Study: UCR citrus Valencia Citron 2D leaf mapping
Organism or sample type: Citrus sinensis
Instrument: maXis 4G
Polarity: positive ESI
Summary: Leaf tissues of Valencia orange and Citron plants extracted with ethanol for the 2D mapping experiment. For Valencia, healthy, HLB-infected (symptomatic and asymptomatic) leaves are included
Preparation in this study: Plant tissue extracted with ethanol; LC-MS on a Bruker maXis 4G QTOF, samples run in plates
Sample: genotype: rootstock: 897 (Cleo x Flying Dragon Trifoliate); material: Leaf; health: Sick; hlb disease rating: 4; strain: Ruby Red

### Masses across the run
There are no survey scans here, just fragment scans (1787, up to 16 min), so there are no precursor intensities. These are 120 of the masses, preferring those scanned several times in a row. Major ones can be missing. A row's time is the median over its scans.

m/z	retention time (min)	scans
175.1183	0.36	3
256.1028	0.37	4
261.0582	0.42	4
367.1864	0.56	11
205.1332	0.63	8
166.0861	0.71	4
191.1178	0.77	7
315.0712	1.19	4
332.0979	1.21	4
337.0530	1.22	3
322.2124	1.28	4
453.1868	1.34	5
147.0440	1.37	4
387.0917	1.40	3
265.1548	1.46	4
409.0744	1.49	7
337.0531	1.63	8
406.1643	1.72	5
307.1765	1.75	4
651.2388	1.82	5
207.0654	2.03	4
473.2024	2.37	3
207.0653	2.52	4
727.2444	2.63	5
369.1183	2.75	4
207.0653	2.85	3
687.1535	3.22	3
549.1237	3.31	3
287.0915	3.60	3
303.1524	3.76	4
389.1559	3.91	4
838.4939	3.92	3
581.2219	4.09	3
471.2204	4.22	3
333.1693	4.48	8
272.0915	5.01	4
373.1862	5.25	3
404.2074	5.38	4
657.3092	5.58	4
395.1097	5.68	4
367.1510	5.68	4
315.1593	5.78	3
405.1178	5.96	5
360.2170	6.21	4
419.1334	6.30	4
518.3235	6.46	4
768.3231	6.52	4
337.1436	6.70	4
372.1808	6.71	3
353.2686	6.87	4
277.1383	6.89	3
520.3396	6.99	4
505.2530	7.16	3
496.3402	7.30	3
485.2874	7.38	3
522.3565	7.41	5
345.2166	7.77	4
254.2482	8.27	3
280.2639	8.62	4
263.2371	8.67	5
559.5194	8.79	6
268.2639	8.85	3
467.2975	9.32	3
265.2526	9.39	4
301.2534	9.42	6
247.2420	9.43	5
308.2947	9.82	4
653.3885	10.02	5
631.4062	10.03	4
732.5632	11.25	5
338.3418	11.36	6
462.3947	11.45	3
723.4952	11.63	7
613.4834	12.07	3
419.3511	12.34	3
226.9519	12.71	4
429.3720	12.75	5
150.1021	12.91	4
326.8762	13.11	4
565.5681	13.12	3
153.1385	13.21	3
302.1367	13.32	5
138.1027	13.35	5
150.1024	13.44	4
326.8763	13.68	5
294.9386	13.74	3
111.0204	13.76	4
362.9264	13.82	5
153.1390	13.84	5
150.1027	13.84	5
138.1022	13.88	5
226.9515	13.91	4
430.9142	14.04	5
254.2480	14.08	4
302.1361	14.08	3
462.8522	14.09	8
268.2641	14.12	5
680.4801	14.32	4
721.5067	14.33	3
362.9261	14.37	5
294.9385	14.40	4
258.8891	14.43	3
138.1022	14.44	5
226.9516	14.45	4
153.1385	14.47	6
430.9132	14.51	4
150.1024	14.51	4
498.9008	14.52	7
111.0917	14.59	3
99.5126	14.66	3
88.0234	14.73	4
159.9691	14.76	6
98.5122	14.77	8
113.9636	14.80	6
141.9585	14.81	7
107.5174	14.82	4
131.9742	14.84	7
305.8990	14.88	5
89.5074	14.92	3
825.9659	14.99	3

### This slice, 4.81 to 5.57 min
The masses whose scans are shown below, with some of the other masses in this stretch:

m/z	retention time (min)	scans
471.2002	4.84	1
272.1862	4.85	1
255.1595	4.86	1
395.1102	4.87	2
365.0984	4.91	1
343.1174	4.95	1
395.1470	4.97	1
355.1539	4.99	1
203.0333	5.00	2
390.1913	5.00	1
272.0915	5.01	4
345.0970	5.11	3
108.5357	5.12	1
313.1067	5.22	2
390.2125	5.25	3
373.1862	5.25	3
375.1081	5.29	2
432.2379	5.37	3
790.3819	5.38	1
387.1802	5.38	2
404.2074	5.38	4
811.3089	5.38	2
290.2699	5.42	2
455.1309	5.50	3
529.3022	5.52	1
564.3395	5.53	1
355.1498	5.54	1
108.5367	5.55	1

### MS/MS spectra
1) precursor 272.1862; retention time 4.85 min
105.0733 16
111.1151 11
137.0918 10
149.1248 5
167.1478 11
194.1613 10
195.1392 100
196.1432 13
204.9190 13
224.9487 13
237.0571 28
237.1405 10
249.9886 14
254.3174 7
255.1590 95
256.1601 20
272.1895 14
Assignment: Tentative composition C14H26NO4+. A better scan would help confirm this.

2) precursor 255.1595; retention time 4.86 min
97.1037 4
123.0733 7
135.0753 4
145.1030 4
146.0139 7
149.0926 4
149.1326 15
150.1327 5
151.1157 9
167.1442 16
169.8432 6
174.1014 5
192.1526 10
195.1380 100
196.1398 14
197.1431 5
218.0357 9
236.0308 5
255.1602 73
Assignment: Likely formula C14H22O4 ([M+H]+, ion C14H23O4+). A better scan would help confirm this. (p = 0.85).
Fragment ions:
- 255.1602 precursor
- 195.1380 C12H19O2+
- 167.1442 C11H19O+
- 149.1326 C11H17+

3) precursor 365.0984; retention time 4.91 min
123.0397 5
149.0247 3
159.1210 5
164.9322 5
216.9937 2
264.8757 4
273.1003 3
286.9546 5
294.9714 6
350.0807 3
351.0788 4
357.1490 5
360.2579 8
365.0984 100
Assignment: Tentative composition C19H18NaO6+. Another ion of the same compound would help confirm this.

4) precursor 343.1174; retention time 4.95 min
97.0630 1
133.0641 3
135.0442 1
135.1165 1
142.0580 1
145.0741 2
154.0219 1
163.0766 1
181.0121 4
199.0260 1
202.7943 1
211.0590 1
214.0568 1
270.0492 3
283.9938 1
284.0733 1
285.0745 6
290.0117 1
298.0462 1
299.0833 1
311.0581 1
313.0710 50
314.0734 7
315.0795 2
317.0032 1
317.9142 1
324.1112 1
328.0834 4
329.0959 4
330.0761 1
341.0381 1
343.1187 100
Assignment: Likely formula C19H18O6 ([M+H]+, ion C19H19O6+). (p = 0.94).
Fragment ions:
- 343.1187 precursor
- 313.0710 C17H13O6+
- 133.0641 C9H9O+
Ranked candidates for C19H18O6 [M+H]+:
- 6-Demethoxytangeretin, COc1ccc(-c2cc(=O)c3c(OC)cc(OC)c(OC)c3o2)cc1 (0.42)
- Scutellarein tetramethyl ether, COc1ccc(-c2cc(=O)c3c(OC)c(OC)c(OC)cc3o2)cc1 (0.04)
- not listed (0.54)

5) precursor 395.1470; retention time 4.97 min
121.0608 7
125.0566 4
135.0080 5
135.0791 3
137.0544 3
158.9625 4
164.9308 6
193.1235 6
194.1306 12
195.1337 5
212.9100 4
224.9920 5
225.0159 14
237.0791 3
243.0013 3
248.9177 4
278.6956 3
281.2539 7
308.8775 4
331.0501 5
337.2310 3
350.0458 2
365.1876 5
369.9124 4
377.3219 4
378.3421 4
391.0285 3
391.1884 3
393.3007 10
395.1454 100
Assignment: Likely formula C21H24O6 ([M+Na]+, ion C21H24NaO6+).

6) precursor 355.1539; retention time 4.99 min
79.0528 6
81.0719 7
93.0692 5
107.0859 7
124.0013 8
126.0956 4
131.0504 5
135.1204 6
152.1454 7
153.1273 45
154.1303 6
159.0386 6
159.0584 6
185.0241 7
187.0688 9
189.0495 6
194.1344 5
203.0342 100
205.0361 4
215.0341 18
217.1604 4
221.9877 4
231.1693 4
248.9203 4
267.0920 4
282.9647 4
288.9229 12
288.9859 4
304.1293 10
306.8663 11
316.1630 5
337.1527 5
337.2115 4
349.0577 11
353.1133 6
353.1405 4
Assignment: Likely formula C21H22O5 ([M+H]+, ion C21H23O5+). (p = 0.82).
Fragment ions:
- 215.0341 C12H7O4+
- 203.0342 C11H7O4+
- 153.1273 C10H17O+
- 107.0859 C8H11+
- 93.0692 C7H9+
Ranked candidates:
- Epoxybergamottin, CC(=CCOc1c2ccoc2cc2oc(=O)ccc12)CCC1OC1(C)C as [M+H]+ (0.14)
- 6',7'-Dihydroxybergamottin, CC(=CCOc1c2ccoc2cc2oc(=O)ccc12)CCC(O)C(C)(C)O as [M+H-H2O]+ (0.13)
- CC(=CCOc1c2occc2cc2ccc(=O)oc12)CC=CC(C)(C)O as [M+H]+ (0.07)
- CC(=CCOc1c2ccoc2cc2oc(=O)ccc12)CC=CC(C)(C)O as [M+H]+ (0.07)
- Aurantiumal, CC(=CCOc1c2ccoc2cc2oc(=O)ccc12)CCC(C)(C)C=O as [M+H]+ (0.05)
- not listed (0.54)

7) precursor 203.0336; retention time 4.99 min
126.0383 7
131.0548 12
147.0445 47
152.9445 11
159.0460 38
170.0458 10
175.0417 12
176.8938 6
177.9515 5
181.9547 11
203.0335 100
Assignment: The ion is C11H7O4+. A better scan would help confirm this.

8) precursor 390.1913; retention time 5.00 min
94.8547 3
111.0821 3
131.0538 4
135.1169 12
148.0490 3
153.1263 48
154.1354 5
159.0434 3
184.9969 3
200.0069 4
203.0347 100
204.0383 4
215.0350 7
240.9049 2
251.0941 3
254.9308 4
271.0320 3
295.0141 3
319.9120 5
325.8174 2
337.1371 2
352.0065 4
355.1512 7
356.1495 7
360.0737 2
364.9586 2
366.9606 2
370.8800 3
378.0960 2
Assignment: Appears at about the same time as scan 5, and the two masses fit one molecule, C21H24O6, as [M+Na]+ there and [M+NH4]+ here. So this ion is probably C21H28NO6+.
Fragment ions:
- 356.1495 C20H22NO5+
- 215.0350 C12H7O4+
- 203.0347 C11H7O4+
- 135.1169 C10H15+
Ranked candidates for C21H24O6 [M+NH4]+:
- 6',7'-Dihydroxybergamottin, CC(=CCOc1c2ccoc2cc2oc(=O)ccc12)CCC(O)C(C)(C)O (0.42)
- CC(=CCOc1cc(=O)oc2cc3occc3cc12)CCC(O)C(C)(C)O (0.15)
- CC(=CCOc1c2occc2cc2ccc(=O)oc12)CCC(O)C(C)(C)O (0.03)
- not listed (0.40)

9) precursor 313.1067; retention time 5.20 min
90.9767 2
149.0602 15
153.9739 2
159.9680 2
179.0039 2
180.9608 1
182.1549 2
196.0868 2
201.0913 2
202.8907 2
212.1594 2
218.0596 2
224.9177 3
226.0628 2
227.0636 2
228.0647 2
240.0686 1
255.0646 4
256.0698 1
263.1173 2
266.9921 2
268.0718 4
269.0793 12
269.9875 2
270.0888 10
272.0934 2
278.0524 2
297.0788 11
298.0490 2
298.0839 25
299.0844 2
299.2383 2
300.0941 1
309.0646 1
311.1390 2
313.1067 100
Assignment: Likely formula C18H16O5 ([M+H]+, ion C18H17O5+). (p = 0.87). Likely class: Flavonoids.
Fragment ions:
- 313.1067 precursor
- 298.0839 C17H14O5+•
- 270.0888 C16H14O4+•
- 255.0646 C15H11O4+
- 201.0913 C13H13O2+
- 149.0602 C9H9O2+

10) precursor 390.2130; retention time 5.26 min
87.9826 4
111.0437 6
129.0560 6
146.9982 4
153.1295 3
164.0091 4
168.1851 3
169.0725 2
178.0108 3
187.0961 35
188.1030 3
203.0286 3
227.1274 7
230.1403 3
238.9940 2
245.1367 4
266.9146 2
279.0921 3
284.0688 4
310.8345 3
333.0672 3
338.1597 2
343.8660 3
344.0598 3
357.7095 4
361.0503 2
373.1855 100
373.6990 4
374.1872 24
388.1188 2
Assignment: Likely formula C18H28O8 ([M+NH4]+, ion C18H32NO8+). A better scan would help confirm this. (p = 0.88).
Fragment ions:
- 373.1855 C18H29O8+
- 227.1274 C12H19O4+
- 187.0961 C9H15O4+
- 111.0437 C6H7O2+

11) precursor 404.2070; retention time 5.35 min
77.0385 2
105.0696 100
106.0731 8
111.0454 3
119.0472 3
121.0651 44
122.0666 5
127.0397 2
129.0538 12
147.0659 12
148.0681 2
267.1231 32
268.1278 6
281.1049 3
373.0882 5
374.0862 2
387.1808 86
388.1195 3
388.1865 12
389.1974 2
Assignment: Likely formula C22H26O6 ([M+NH4]+, ion C22H30NO6+). (p = 0.97).
Fragment ions:
- 387.1808 C22H27O6+
- 267.1231 C14H19O5+
- 147.0659 C6H11O4+
- 129.0538 C6H9O3+
- 121.0651 C8H9O+
- 105.0696 C8H9+
Ranked candidates for C22H26O6 [M+NH4]+:
- Cc1ccc(C2OC3COC(c4ccc(C)cc4)OC3C(C(O)CO)O2)cc1 (0.47)
- Cc1cccc(C2OC3COC(c4cccc(C)c4)OC3C(C(O)CO)O2)c1 (0.06)
- Cc1ccccc1C1OC2COC(c3ccccc3C)OC2C(C(O)CO)O1 (0.05)
- Cc1ccc(C2OCC(C3OC(c4ccc(C)cc4)OC3C(O)CO)O2)cc1 (0.04)
- not listed (0.38)

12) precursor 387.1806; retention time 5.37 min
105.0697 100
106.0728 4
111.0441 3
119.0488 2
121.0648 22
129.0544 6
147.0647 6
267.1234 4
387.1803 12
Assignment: Elutes with scan 11, and the two masses fit one molecule, C22H26O6, as [M+NH4]+ there and [M+H]+ here. The ion is then C22H27O6+.
Fragment ions:
- 387.1803 precursor
- 147.0647 C6H11O4+
- 129.0544 C6H9O3+
- 121.0648 C8H9O+
- 105.0697 C8H9+

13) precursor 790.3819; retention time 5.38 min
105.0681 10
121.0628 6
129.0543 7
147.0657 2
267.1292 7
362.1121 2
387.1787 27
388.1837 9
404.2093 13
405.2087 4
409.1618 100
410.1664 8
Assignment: Tentative composition C44H56NO12+. Another ion of the same compound would help confirm this.

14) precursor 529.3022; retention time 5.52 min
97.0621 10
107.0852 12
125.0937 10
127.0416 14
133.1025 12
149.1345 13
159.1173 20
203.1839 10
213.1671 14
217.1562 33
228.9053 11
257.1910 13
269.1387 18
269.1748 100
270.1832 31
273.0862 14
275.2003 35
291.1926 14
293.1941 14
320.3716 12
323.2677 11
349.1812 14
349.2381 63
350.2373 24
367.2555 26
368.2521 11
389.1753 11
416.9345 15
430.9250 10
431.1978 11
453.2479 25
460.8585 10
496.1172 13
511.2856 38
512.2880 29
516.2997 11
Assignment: Neutral losses: C6H12O6 to 349.2381. By mass alone: 159.1173 C12H15+, 107.0852 C8H11+.

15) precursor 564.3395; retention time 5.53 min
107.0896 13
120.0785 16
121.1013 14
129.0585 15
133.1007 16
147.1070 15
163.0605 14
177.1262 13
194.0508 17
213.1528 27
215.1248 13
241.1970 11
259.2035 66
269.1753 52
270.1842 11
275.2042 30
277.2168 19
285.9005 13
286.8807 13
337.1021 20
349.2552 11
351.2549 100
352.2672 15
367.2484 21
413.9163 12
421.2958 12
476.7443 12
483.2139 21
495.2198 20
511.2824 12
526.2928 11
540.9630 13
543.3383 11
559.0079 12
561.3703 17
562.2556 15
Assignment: Tentative composition C27H50NO11+. The call may need more than this one scan.

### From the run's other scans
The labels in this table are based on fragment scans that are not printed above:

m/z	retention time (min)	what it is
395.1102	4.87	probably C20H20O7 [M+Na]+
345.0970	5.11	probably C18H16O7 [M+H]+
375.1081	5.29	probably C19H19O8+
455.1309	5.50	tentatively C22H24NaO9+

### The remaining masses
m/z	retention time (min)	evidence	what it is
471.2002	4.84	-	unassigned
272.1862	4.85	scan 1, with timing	probably [M+NH4]+ of the molecule that gives 255.1595 (C14H22O4)
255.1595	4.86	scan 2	probably C14H22O4 [M+H]+
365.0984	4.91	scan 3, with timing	probably [M+Na]+ of the molecule that gives 343.1174 (C19H18O6)
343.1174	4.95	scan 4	probably C19H18O6 [M+H]+
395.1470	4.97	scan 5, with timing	probably [M+Na]+ of the molecule that gives 390.1913 (C21H24O6)
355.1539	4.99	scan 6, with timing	probably [M+H-H2O]+ of the molecule that gives 390.1913 (C21H24O6)
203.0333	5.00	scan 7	probably C11H7O4+
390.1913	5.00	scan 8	probably C21H24O6 [M+NH4]+
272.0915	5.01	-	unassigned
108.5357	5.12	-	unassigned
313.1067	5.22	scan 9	probably C18H16O5 [M+H]+
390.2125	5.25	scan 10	probably C18H28O8 [M+NH4]+
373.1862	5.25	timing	probably [M+H]+ of the molecule that gives 390.2125 (C18H28O8)
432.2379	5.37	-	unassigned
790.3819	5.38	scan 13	tentatively C44H56NO12+
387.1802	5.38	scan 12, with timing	probably [M+H]+ of the molecule that gives 404.2074 (C22H26O6)
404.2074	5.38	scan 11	probably C22H26O6 [M+NH4]+
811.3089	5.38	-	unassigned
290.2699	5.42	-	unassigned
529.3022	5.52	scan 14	unassigned
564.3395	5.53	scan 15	tentatively C27H50NO11+
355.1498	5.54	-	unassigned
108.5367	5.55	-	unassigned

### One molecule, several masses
- At 4.86 min, 2 masses probably come from one molecule, C14H22O4: 255.1595 [M+H]+ and 272.1862 [M+NH4]+.
- At 4.95 min, 2 masses probably come from one molecule, C19H18O6: 343.1174 [M+H]+ and 365.0984 [M+Na]+.
- At 5.00 min, 3 masses probably come from one molecule, C21H24O6: 390.1913 [M+NH4]+, 395.1470 [M+Na]+ and 355.1539 [M+H-H2O]+.
- At 5.25 min, 2 masses probably come from one molecule, C18H28O8: 390.2125 [M+NH4]+ and 373.1862 [M+H]+.
- At 5.38 min, 2 masses probably come from one molecule, C22H26O6: 404.2074 [M+NH4]+ and 387.1802 [M+H]+.